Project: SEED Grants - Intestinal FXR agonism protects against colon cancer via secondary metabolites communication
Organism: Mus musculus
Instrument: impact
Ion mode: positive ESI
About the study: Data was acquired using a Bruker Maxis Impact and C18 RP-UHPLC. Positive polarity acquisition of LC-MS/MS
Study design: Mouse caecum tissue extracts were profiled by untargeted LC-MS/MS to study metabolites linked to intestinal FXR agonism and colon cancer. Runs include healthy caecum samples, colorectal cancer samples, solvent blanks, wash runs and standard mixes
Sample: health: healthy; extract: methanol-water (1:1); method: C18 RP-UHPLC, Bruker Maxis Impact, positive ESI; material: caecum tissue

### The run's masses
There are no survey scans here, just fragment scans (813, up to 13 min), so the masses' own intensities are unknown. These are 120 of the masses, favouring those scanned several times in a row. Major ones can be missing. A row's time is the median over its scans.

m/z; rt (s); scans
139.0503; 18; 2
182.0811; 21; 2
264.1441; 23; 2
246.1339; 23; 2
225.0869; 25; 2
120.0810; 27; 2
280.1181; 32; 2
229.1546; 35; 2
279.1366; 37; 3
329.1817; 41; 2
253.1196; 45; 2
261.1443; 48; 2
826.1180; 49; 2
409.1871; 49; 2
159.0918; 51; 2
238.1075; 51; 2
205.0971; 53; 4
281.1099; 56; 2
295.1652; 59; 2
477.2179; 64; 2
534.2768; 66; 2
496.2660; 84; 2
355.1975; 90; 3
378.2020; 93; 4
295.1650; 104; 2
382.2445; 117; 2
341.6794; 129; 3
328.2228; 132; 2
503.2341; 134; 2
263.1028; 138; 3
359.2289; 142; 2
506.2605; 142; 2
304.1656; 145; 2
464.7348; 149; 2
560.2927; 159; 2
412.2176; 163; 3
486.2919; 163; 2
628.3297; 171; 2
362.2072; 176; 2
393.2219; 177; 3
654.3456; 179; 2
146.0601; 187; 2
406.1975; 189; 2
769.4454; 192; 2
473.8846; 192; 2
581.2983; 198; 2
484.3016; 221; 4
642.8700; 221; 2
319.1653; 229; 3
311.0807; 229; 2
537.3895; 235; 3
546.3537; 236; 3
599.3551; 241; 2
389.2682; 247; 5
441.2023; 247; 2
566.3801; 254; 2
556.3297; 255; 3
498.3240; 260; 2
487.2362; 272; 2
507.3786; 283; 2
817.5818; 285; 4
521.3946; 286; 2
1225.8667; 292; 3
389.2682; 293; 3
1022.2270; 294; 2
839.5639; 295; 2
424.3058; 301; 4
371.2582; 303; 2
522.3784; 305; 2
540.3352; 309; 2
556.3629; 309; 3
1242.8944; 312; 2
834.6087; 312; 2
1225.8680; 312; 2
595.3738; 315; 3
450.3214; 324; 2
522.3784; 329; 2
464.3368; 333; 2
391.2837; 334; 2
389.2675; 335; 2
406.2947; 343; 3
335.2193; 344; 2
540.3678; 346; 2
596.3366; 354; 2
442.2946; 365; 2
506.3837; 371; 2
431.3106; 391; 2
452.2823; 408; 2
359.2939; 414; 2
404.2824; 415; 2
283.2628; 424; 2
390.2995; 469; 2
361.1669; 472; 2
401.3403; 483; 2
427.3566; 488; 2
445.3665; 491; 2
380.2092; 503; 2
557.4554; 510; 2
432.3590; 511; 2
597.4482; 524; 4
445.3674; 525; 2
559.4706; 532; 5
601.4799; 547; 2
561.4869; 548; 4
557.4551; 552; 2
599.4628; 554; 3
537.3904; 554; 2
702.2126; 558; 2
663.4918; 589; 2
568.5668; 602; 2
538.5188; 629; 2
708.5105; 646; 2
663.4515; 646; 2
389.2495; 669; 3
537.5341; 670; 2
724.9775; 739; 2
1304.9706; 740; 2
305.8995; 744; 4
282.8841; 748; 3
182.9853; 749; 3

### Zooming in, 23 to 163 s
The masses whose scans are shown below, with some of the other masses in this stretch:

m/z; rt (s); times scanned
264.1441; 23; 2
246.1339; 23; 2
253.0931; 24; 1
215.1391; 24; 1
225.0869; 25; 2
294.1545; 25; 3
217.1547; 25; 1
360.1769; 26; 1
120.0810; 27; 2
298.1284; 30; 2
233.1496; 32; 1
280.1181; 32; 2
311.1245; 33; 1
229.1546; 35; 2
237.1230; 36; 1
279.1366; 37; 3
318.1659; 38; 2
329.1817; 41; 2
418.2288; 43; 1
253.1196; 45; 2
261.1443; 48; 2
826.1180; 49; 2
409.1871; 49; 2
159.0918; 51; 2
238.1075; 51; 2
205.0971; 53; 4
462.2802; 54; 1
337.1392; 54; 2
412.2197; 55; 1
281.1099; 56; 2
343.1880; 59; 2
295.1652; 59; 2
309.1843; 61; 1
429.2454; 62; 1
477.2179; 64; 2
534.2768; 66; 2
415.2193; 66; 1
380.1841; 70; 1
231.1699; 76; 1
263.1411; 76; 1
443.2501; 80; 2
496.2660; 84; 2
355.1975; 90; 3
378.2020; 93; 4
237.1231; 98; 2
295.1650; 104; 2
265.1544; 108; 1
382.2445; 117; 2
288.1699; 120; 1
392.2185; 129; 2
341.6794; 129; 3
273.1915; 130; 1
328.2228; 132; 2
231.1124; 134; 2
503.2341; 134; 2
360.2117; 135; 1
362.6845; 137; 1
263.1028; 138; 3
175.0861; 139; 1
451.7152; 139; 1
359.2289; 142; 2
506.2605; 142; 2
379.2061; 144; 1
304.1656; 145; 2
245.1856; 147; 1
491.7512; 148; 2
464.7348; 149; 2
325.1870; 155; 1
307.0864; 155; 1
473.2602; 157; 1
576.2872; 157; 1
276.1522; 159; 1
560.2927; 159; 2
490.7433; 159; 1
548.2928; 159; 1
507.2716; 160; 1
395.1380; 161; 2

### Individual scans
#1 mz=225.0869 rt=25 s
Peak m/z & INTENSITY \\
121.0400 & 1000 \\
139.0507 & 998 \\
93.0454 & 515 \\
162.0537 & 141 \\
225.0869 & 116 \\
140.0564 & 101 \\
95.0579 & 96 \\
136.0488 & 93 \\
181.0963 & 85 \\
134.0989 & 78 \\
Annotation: Ion C10H13N2O4+, likely [M+H]+ of C10H12N2O4; structure open. A better scan would help confirm this. Estimated probability 0.92.
Annotated peaks: 225.0869: precursor | 181.0963: C9H13N2O2+ loss of CO2 | 139.0507: C6H7N2O2+ loss of C4H6O2 | 121.0400: C6H5N2O+ | 93.0454: C5H5N2+
Structure candidates for C10H12N2O4 [M+H]+, most likely first: 0.11 O=C(O)CCCOC(=O)C=Cc1c[nH]cn1 (in silico) | 0.89 none of these

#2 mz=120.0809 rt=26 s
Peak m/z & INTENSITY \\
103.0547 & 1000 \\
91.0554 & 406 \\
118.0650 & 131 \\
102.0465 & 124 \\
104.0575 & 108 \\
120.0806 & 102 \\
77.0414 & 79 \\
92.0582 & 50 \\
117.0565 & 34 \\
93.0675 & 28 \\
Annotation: Ion formula C8H10N+; adduct and structure open. A better scan would help confirm this. Estimated probability 0.96.
Annotated peaks: 120.0806: precursor | 103.0547: C8H7+ loss of NH3 | 102.0465: C8H6+•

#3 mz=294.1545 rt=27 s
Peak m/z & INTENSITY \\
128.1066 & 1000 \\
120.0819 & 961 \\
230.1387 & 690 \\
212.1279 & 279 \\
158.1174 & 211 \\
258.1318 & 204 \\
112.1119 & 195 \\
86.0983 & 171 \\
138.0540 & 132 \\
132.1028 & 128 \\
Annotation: Ion C12H24NO7+, likely [M+H]+ of C12H23NO7; structure open. A better scan would help confirm this. Estimated probability 0.71.
Annotated peaks: 230.1387: C11H20NO4+ loss of CH2O2 + H2O | 212.1279: C11H18NO3+ | 158.1174: C8H16NO2+ | 138.0540: C7H8NO2+ | 132.1028: C6H14NO2+ | 128.1066: C7H14NO+ | 112.1119: C7H14N+

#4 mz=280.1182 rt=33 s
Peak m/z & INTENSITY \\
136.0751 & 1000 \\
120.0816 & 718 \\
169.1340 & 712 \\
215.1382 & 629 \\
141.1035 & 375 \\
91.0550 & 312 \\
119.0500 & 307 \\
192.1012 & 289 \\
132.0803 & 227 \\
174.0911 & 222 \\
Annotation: Ion C14H18NO5+, likely [M+H]+ of C14H17NO5; structure open. A better scan would help confirm this. Estimated probability 0.72.
Annotated peaks: 192.1012: C11H14NO2+ loss of C3H4O3 | 174.0911: C11H12NO+ | 136.0751: C8H10NO+ | 132.0803: C9H10N+ | 120.0816: C8H10N+ | 119.0500: C8H7O+ | 91.0550: C7H7+

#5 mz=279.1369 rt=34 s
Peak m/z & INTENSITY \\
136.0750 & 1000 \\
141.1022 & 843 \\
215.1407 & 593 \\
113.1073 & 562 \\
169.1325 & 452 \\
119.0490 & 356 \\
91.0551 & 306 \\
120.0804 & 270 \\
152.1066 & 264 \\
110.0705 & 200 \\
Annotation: Small ions: 141.1022 C7H13N2O+, 120.0804 C8H10N+, 113.1073 C6H13N2+. Possible markers: 120.0804 (phenylalanine immonium). No formula scored well. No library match.

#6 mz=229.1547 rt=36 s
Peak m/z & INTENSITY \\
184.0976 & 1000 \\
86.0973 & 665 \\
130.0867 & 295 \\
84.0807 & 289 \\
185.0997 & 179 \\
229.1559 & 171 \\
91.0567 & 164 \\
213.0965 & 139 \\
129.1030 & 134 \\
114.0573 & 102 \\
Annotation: Ion formula probably C11H21N2O3+. Estimated probability 0.55.
Annotated peaks: 229.1559: precursor | 184.0976: C9H14NO3+ loss of C2H7N | 130.0867: C6H12NO2+ loss of C5H9NO | 129.1030: C6H13N2O+ | 86.0973: C5H12N+ | 84.0807: C5H10N+

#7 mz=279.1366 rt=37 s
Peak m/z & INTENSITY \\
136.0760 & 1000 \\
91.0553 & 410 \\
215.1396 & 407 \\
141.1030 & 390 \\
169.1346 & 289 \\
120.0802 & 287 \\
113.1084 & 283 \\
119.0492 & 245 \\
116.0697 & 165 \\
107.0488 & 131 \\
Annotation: Small ions: 120.0802 C8H10N+, 107.0488 C7H7O+. Possible markers: 120.0802 (phenylalanine immonium). No formula scored well. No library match.

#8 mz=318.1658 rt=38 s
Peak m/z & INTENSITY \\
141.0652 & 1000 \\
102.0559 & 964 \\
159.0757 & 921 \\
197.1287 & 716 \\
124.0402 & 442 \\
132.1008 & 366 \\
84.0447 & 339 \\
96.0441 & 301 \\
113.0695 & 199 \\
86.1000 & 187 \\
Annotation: Ion C13H24N3O6+, likely [M+H]+ of C13H23N3O6; structure open. Estimated probability 0.94.
Annotated peaks: 197.1287: C10H17N2O2+ | 159.0757: C6H11N2O3+ | 141.0652: C6H9N2O2+ | 124.0402: C6H6NO2+ | 102.0559: C4H8NO2+ | 96.0441: C5H6NO+ | 84.0447: C4H6NO+
Structure candidates for C13H23N3O6 [M+H]+, most likely first: 0.11 Gly-Glu-Leu, CC(C)CC(NC(=O)C(CCC(=O)O)NC(=O)CN)C(=O)O | 0.08 Gly-Glu-Ile, CCC(C)C(NC(=O)C(CCC(=O)O)NC(=O)CN)C(=O)O | 0.81 none of these

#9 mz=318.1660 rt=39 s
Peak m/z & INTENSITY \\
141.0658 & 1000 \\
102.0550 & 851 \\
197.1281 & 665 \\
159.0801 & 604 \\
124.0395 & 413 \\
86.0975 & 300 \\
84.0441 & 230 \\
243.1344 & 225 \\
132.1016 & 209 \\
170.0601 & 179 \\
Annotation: Ion C13H24N3O6+, likely [M+H]+ of C13H23N3O6; structure open. Estimated probability 0.74.
Annotated peaks: 243.1344: C11H19N2O4+ loss of C2H5NO2 | 197.1281: C10H17N2O2+ | 170.0601: C11H8NO+ | 159.0801: C11H11O+ | 141.0658: C6H9N2O2+ | 132.1016: C6H14NO2+ | 124.0395: C6H6NO2+ | 102.0550: C4H8NO2+ | 84.0441: C4H6NO+
Structure candidates for C13H23N3O6 [M+H]+, most likely first: 0.15 Gly-Glu-Leu, CC(C)CC(NC(=O)C(CCC(=O)O)NC(=O)CN)C(=O)O | 0.10 Leu-Glu-Gly, CC(C)CC(N)C(=O)NC(CCC(=O)O)C(=O)NCC(=O)O | 0.07 Glu-Gly-Ile, CCC(C)C(NC(=O)CNC(=O)C(N)CCC(=O)O)C(=O)O | 0.07 Glu-Gly-Leu, CC(C)CC(NC(=O)CNC(=O)C(N)CCC(=O)O)C(=O)O | 0.06 Gly-Glu-Ile, CCC(C)C(NC(=O)C(CCC(=O)O)NC(=O)CN)C(=O)O | 0.55 none of these

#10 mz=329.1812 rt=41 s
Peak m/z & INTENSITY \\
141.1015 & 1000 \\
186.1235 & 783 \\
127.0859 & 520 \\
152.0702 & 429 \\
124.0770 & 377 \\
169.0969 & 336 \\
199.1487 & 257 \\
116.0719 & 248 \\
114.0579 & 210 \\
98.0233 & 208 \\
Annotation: Small ions: 169.0969 C8H13N2O2+, 152.0702 C8H10NO2+, 98.0233 C4H4NO2+. No formula scored well. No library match.

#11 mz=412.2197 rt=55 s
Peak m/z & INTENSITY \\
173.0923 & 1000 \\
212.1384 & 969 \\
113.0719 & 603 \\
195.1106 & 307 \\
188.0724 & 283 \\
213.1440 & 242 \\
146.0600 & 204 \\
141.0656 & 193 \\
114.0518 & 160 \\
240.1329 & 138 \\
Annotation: Small ions: 173.0923 C7H13N2O3+, 141.0656 C6H9N2O2+. No formula scored well. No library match.

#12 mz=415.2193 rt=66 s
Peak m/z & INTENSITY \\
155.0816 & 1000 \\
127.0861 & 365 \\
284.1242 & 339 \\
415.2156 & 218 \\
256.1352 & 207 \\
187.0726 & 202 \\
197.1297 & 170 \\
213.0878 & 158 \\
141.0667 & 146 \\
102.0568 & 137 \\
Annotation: Small ions: 155.0816 C7H11N2O2+, 127.0861 C6H11N2O+. No formula scored well. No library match.

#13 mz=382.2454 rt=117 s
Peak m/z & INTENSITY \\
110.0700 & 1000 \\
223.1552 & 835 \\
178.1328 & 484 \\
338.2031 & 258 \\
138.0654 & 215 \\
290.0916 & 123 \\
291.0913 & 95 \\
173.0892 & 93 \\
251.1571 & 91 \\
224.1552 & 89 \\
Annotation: Ion C18H32N5O4+, likely [M+H]+ of C18H31N5O4; structure open. A better scan would help confirm this. Estimated probability 0.88.
Annotated peaks: 223.1552: C11H19N4O+ | 178.1328: C10H16N3+ | 138.0654: C6H8N3O+
Structure candidates for C18H31N5O4 [M+H]+, most likely first: 0.06 CCC(C)C(NC(=O)C(NC(=O)C(N)Cc1cnc[nH]1)C(C)CC)C(=O)O | 0.05 CC(C)CC(NC(=O)C(CC(C)C)NC(=O)C(N)Cc1cnc[nH]1)C(=O)O | 0.04 CCC(C)C(NC(=O)C(N)Cc1cnc[nH]1)C(=O)NC(CC(C)C)C(=O)O | 0.03 CCC(C)C(NC(=O)C(CC(C)C)NC(=O)C(N)Cc1cnc[nH]1)C(=O)O | 0.82 none of these

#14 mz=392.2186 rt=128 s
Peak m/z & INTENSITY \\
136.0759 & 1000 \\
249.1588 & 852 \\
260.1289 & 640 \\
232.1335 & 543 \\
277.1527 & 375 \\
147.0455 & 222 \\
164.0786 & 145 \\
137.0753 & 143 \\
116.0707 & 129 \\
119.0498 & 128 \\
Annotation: Ion C20H30N3O5+, likely [M+H]+ of C20H29N3O5; structure open. A better scan would help confirm this. Estimated probability 0.79.
Annotated peaks: 260.1289: C15H18NO3+ | 249.1588: C14H21N2O2+ | 232.1335: C14H18NO2+ | 136.0759: C8H10NO+ | 119.0498: C8H7O+ | 116.0707: C5H10NO2+
Structure candidates for C20H29N3O5 [M+H]+, most likely first: 0.06 Leu-Tyr-Pro, CC(C)CC(N)C(=O)NC(Cc1ccc(O)cc1)C(=O)N1CCCC1C(=O)O | 0.04 Ile-Tyr-Pro, CCC(C)C(N)C(=O)NC(Cc1ccc(O)cc1)C(=O)N1CCCC1C(=O)O | 0.03 Tyr-Ile-Pro, CCC(C)C(NC(=O)C(N)Cc1ccc(O)cc1)C(=O)N1CCCC1C(=O)O | 0.03 Tyr-Leu-Pro, CC(C)CC(NC(=O)C(N)Cc1ccc(O)cc1)C(=O)N1CCCC1C(=O)O | 0.03 NCCCCCC(=O)NC(Cc1ccc(O)cc1)C(=O)N1CCCC1C(=O)O (in silico) | 0.81 none of these

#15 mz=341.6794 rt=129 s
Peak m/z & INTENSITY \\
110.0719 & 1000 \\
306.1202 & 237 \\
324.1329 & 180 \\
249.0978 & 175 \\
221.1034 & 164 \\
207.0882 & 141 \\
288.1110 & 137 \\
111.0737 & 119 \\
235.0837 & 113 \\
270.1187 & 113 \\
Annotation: No formula scored well. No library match.

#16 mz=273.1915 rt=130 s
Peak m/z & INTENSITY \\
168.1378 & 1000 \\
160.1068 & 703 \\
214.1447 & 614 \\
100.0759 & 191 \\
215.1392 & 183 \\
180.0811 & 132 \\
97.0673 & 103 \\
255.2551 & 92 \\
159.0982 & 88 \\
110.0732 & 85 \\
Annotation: Small ions: 168.1378 C10H18NO+, 100.0759 C5H10NO+. No formula scored well. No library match.

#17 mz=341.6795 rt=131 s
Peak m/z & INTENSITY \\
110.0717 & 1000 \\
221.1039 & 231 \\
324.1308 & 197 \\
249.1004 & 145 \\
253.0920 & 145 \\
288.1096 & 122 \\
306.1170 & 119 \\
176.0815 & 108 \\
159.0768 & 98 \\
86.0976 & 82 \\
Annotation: Small ions: 110.0717 C5H8N3+. Possible markers: 110.0717 (histidine immonium). No formula scored well. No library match.

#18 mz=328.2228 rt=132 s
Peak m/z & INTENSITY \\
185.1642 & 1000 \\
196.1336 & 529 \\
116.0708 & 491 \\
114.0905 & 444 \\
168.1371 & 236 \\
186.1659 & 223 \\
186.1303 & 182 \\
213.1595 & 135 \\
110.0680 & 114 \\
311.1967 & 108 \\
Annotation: Ion C16H30N3O4+, likely [M+H]+ of C16H29N3O4; structure open. Estimated probability 0.78.
Annotated peaks: 311.1967: C16H27N2O4+ loss of NH3 | 213.1595: C11H21N2O2+ | 196.1336: C11H18NO2+ | 185.1642: C10H21N2O+ | 116.0708: C5H10NO2+ | 114.0905: C6H12NO+
Structure candidates for C16H29N3O4 [M+H]+, most likely first: 0.18 Ile-Val-Pro, CCC(C)C(N)C(=O)NC(C(=O)N1CCCC1C(=O)O)C(C)C | 0.08 Val-Ile-Pro, CCC(C)C(NC(=O)C(N)C(C)C)C(=O)N1CCCC1C(=O)O | 0.08 Leu-Val-Pro, CC(C)CC(N)C(=O)NC(C(=O)N1CCCC1C(=O)O)C(C)C | 0.07 Val-Leu-Pro, CC(C)CC(NC(=O)C(N)C(C)C)C(=O)N1CCCC1C(=O)O | 0.59 none of these

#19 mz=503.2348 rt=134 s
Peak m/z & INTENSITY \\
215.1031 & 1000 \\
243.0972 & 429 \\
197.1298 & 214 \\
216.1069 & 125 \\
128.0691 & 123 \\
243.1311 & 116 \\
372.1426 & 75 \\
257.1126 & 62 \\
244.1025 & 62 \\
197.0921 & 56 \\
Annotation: Ion C21H35N4O10+, likely [M+H]+ of C21H34N4O10; structure open. Estimated probability 0.90.
Annotated peaks: 257.1126: C11H17N2O5+ | 243.0972: C10H15N2O5+ | 215.1031: C9H15N2O4+ | 197.0921: C9H13N2O3+

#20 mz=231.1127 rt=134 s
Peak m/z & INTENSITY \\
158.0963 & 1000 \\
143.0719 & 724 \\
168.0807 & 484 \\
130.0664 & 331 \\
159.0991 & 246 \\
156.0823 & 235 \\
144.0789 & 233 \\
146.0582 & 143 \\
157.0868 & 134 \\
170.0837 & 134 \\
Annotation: [M+H]+ of C13H14N2O2, probably Tetrahydroharman-3-carboxylic acid, CC1NC(C(=O)O)Cc2c1[nH]c1ccccc21. A better scan would help confirm this. Estimated probability 0.80.
Annotated peaks: 168.0807: C12H10N+ loss of CH5NO2 | 158.0963: C11H12N+ loss of C2H3NO2 | 143.0719: C10H9N+•
Structure candidates for C13H14N2O2 [M+H]+, most likely first: 0.80 Tetrahydroharman-3-carboxylic acid, CC1NC(C(=O)O)Cc2c1[nH]c1ccccc21 | 0.20 none of these

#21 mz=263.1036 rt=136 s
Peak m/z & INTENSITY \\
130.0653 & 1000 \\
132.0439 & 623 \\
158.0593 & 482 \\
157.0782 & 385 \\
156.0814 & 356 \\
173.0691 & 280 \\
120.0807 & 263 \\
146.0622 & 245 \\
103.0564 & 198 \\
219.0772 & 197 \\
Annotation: Small ions: 132.0439 C8H6NO+, 130.0653 C9H8N+, 120.0807 C8H10N+. Possible markers: 130.0653 (indole methylene), 120.0807 (phenylalanine immonium). No formula scored well. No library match.

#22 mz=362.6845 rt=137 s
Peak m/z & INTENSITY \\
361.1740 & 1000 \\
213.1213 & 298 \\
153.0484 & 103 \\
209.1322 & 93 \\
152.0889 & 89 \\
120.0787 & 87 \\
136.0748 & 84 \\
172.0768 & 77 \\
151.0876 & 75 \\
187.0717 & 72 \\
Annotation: No formula scored well. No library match.

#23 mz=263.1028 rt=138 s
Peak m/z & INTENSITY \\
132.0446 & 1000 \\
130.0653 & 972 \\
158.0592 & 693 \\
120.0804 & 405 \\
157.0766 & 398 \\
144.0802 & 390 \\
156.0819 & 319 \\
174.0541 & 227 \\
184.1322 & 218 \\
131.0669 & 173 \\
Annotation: Small ions: 144.0802 C10H10N+, 130.0653 C9H8N+, 120.0804 C8H10N+. Possible markers: 130.0653 (indole methylene), 120.0804 (phenylalanine immonium). No formula scored well. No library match.

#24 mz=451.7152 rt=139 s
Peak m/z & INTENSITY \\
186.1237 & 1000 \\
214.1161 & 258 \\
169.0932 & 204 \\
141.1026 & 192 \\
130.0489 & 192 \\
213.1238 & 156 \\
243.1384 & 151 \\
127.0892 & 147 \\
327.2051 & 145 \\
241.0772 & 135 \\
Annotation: Small ions: 141.1026 C7H13N2O+. No formula scored well. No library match.

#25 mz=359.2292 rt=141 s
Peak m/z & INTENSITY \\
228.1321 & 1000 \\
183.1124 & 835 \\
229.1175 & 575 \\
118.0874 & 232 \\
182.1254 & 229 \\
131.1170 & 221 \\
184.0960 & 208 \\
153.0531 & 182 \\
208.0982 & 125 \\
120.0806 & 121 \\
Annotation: Ion C16H31N4O5+, likely [M+H]+ of C16H30N4O5; structure open. A better scan would help confirm this. Estimated probability 0.92.
Annotated peaks: 229.1175: C10H17N2O4+ | 184.0960: C9H14NO3+ | 183.1124: C9H15N2O2+ | 153.0531: C6H7N3O2+• | 131.1170: C6H15N2O+ | 120.0806: C8H10N+
Structure candidates for C16H30N4O5 [M+H]+, most likely first: 0.17 Ile-Gln-Val, CCC(C)C(N)C(=O)NC(CCC(N)=O)C(=O)NC(C(=O)O)C(C)C | 0.08 Leu-Gln-Val, CC(C)CC(N)C(=O)NC(CCC(N)=O)C(=O)NC(C(=O)O)C(C)C | 0.75 none of these

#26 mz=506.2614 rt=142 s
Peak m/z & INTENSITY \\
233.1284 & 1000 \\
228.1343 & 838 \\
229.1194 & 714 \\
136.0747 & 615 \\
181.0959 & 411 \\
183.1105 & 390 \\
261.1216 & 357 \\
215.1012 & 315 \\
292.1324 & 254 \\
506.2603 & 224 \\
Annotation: Ion formula probably C24H36N5O7+. A better scan would help confirm this. Estimated probability 0.55.
Annotated peaks: 506.2603: precursor | 261.1216: C12H15N5O2+• | 233.1284: C13H17N2O2+ | 228.1343: C10H18N3O3+ | 215.1012: C7H13N5O3+• | 183.1105: C7H13N5O+• | 181.0959: C7H11N5O+• | 136.0747: C8H10NO+
Structure candidates for C24H35N5O7 [M+H]+, most likely first: 0.12 CC(C)C(NC(=O)C(CCC(N)=O)NC(=O)C(Cc1ccc(O)cc1)NC(=O)C1CCCN1)C(=O)O (in silico) | 0.88 none of these

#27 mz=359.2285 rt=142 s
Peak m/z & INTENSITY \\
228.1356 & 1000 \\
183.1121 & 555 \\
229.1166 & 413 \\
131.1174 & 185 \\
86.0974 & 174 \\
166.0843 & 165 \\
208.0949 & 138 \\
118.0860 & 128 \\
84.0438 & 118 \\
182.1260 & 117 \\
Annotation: Ion C16H31N4O5+, likely [M+H]+ of C16H30N4O5; structure open. Estimated probability 0.95.
Annotated peaks: 183.1121: C9H15N2O2+ | 131.1174: C6H15N2O+ | 118.0860: C5H12NO2+ | 84.0438: C4H6NO+
Structure candidates for C16H30N4O5 [M+H]+, most likely first: 0.18 Ile-Gln-Val, CCC(C)C(N)C(=O)NC(CCC(N)=O)C(=O)NC(C(=O)O)C(C)C | 0.09 Leu-Gln-Val, CC(C)CC(N)C(=O)NC(CCC(N)=O)C(=O)NC(C(=O)O)C(C)C | 0.73 none of these

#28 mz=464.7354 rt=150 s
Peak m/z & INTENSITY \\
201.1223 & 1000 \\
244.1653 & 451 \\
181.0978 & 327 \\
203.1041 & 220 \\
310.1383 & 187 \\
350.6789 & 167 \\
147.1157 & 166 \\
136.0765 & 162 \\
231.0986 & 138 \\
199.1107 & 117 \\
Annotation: No formula scored well. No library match.

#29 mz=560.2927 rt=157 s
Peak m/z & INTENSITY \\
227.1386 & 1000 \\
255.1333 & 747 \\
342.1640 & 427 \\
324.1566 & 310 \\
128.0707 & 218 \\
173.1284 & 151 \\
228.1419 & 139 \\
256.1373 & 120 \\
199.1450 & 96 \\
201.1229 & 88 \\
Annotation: Ion C24H42N5O10+, likely [M+H]+ of C24H41N5O10; structure open. Estimated probability 0.82.
Annotated peaks: 324.1566: C17H24O6+• | 255.1333: C12H19N2O4+ | 227.1386: C11H19N2O3+ | 201.1229: C9H17N2O3+ | 173.1284: C8H17N2O2+ | 128.0707: C6H10NO2+

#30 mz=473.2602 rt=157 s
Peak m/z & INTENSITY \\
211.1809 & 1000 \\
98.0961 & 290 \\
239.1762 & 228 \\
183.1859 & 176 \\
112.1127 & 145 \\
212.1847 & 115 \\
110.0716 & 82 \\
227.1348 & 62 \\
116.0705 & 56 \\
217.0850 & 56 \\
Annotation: Small ions: 116.0705 C5H10NO2+, 110.0716 C5H8N3+, 98.0961 C6H12N+. No formula scored well. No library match.

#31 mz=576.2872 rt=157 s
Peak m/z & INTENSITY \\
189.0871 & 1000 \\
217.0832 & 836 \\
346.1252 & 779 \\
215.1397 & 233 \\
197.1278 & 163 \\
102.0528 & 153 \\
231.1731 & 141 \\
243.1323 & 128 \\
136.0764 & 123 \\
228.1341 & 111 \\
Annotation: Ion formula probably C24H42N5O11+. Estimated probability 0.60.
Annotated peaks: 346.1252: C13H20N3O8+ | 243.1323: C9H17N5O3+• | 231.1731: C14H21N3+• | 228.1341: C10H18N3O3+ | 215.1397: C10H19N2O3+ | 197.1278: C10H17N2O2+ | 189.0871: C7H13N2O4+ | 136.0764: C8H10NO+
Structure candidates for C24H41N5O11 [M+H]+, most likely first: 0.08 CCC(C)C(N)C(=O)NC(CCC(=O)O)C(=O)NC(CO)C(=O)NC(CCC(=O)O)C(=O)NC(C(=O)O)C(C)C | 0.06 CC(C)CC(NC(=O)C(NC(=O)C(CCC(=O)O)NC(=O)C(CCC(=O)O)NC(=O)C(N)CO)C(C)C)C(=O)O (in silico) | 0.04 CC(C)CC(NC(=O)C(NC(=O)C(NC(=O)C(N)CC(=O)O)C(C)O)C(C)C)C(=O)NC(CCC(=O)O)C(=O)O | 0.82 none of these

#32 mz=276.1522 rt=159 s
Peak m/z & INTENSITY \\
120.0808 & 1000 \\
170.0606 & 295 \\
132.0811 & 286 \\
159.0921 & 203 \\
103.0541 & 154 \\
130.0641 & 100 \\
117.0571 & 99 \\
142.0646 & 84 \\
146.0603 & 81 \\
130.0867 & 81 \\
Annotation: Small ions: 159.0921 C10H11N2+, 142.0646 C10H8N+, 132.0811 C9H10N+, 120.0808 C8H10N+, 103.0541 C8H7+. Possible markers: 159.0921 (tryptophan immonium), 120.0808 (phenylalanine immonium). No formula scored well. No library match.

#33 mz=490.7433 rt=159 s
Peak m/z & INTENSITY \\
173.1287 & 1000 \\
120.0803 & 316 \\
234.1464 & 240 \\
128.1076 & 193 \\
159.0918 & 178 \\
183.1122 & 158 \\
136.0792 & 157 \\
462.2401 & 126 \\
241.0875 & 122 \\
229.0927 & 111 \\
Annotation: Small ions: 173.1287 C8H17N2O2+, 159.0918 C10H11N2+, 120.0803 C8H10N+. Possible markers: 159.0918 (tryptophan immonium), 120.0803 (phenylalanine immonium). No formula scored well. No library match.

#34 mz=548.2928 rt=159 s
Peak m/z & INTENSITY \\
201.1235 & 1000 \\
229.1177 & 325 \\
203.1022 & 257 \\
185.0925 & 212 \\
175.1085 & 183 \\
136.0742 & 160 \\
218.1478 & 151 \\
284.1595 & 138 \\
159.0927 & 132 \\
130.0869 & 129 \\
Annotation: Ion C23H42N5O10+, likely [M+H]+ of C23H41N5O10; structure open. A better scan would help confirm this. Estimated probability 0.89.
Annotated peaks: 284.1595: C13H22N3O4+ | 229.1177: C10H17N2O4+ | 203.1022: C8H15N2O4+ | 201.1235: C9H17N2O3+ | 185.0925: C8H13N2O3+ | 175.1085: C7H15N2O3+ | 136.0742: C6H8N4+• | 130.0869: C6H12NO2+

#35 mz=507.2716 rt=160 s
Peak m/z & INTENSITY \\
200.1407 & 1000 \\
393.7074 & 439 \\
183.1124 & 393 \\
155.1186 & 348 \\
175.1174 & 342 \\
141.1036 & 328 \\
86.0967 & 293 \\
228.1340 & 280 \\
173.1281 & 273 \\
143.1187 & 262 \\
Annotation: Small ions: 173.1281 C8H17N2O2+, 86.0967 C5H12N+. Possible markers: 86.0967 (leucine or isoleucine immonium). No formula scored well. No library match.

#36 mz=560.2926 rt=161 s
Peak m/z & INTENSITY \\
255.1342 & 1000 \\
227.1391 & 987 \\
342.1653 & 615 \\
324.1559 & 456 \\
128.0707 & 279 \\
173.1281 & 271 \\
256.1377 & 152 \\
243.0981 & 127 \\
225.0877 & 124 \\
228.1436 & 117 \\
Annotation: Ion C24H42N5O10+, likely [M+H]+ of C24H41N5O10; structure open. Estimated probability 0.82.
Annotated peaks: 342.1653: C15H24N3O6+ | 324.1559: C15H22N3O5+ | 255.1342: C12H19N2O4+ | 243.0981: C10H15N2O5+ | 227.1391: C11H19N2O3+ | 225.0877: C10H13N2O4+ | 173.1281: C8H17N2O2+ | 128.0707: C6H10NO2+

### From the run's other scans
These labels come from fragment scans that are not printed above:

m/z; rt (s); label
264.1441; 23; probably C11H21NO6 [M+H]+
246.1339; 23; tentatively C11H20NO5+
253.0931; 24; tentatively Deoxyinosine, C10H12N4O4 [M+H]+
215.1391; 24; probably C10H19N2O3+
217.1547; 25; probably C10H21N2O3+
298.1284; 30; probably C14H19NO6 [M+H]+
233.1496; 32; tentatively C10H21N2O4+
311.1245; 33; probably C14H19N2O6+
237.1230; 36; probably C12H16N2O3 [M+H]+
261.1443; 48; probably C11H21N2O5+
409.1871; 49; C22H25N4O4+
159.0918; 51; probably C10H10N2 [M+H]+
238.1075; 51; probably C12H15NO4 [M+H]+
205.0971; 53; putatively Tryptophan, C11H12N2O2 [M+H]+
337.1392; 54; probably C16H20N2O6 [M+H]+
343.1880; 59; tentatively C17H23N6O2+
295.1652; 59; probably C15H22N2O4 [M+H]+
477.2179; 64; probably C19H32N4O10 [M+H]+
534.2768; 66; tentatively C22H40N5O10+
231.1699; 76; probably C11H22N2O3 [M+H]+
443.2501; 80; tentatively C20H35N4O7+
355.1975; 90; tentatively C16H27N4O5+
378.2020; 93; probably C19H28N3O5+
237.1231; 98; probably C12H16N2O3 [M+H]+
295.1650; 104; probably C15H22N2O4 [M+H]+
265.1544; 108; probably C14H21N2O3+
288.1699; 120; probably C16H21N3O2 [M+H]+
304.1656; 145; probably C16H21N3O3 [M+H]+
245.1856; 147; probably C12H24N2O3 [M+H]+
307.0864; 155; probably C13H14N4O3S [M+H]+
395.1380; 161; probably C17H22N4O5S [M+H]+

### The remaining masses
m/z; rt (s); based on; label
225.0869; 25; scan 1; probably C10H12N2O4 [M+H]+
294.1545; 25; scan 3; probably C12H23NO7 [M+H]+
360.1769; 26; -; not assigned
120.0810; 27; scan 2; probably C8H10N+
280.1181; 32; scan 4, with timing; probably [M+H-H2O]+ of the molecule that gives 298.1284 (C14H19NO6)
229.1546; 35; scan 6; tentatively C11H21N2O3+
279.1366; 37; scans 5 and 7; not assigned
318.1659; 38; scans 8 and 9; probably C13H23N3O6 [M+H]+
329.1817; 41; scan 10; not assigned
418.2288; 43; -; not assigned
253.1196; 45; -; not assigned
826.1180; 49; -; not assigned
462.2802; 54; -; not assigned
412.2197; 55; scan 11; not assigned
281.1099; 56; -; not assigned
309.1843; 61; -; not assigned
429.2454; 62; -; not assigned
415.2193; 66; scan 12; not assigned
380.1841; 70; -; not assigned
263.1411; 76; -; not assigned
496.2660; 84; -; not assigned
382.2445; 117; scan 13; probably C18H31N5O4 [M+H]+
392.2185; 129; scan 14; probably C20H29N3O5 [M+H]+
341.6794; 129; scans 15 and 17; not assigned
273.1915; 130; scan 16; not assigned
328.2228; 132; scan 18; probably C16H29N3O4 [M+H]+
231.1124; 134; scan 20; likely Tetrahydroharman-3-carboxylic acid, C13H14N2O2 [M+H]+
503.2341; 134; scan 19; probably C21H34N4O10 [M+H]+
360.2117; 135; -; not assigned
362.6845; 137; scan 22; not assigned
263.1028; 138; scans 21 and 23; not assigned
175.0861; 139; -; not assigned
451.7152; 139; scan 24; not assigned
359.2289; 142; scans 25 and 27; probably C16H30N4O5 [M+H]+
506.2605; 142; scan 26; tentatively C24H36N5O7+
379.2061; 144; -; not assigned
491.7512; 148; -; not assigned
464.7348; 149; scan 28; not assigned
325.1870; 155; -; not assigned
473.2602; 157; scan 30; not assigned
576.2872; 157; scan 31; tentatively C24H42N5O11+
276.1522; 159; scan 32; not assigned
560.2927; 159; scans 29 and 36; probably C24H41N5O10 [M+H]+
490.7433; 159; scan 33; not assigned
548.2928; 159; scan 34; probably C23H41N5O10 [M+H]+
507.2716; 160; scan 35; not assigned

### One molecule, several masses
- At 30 s, 2 masses probably come from one molecule, C14H19NO6: 298.1284 [M+H]+ and 280.1181 [M+H-H2O]+.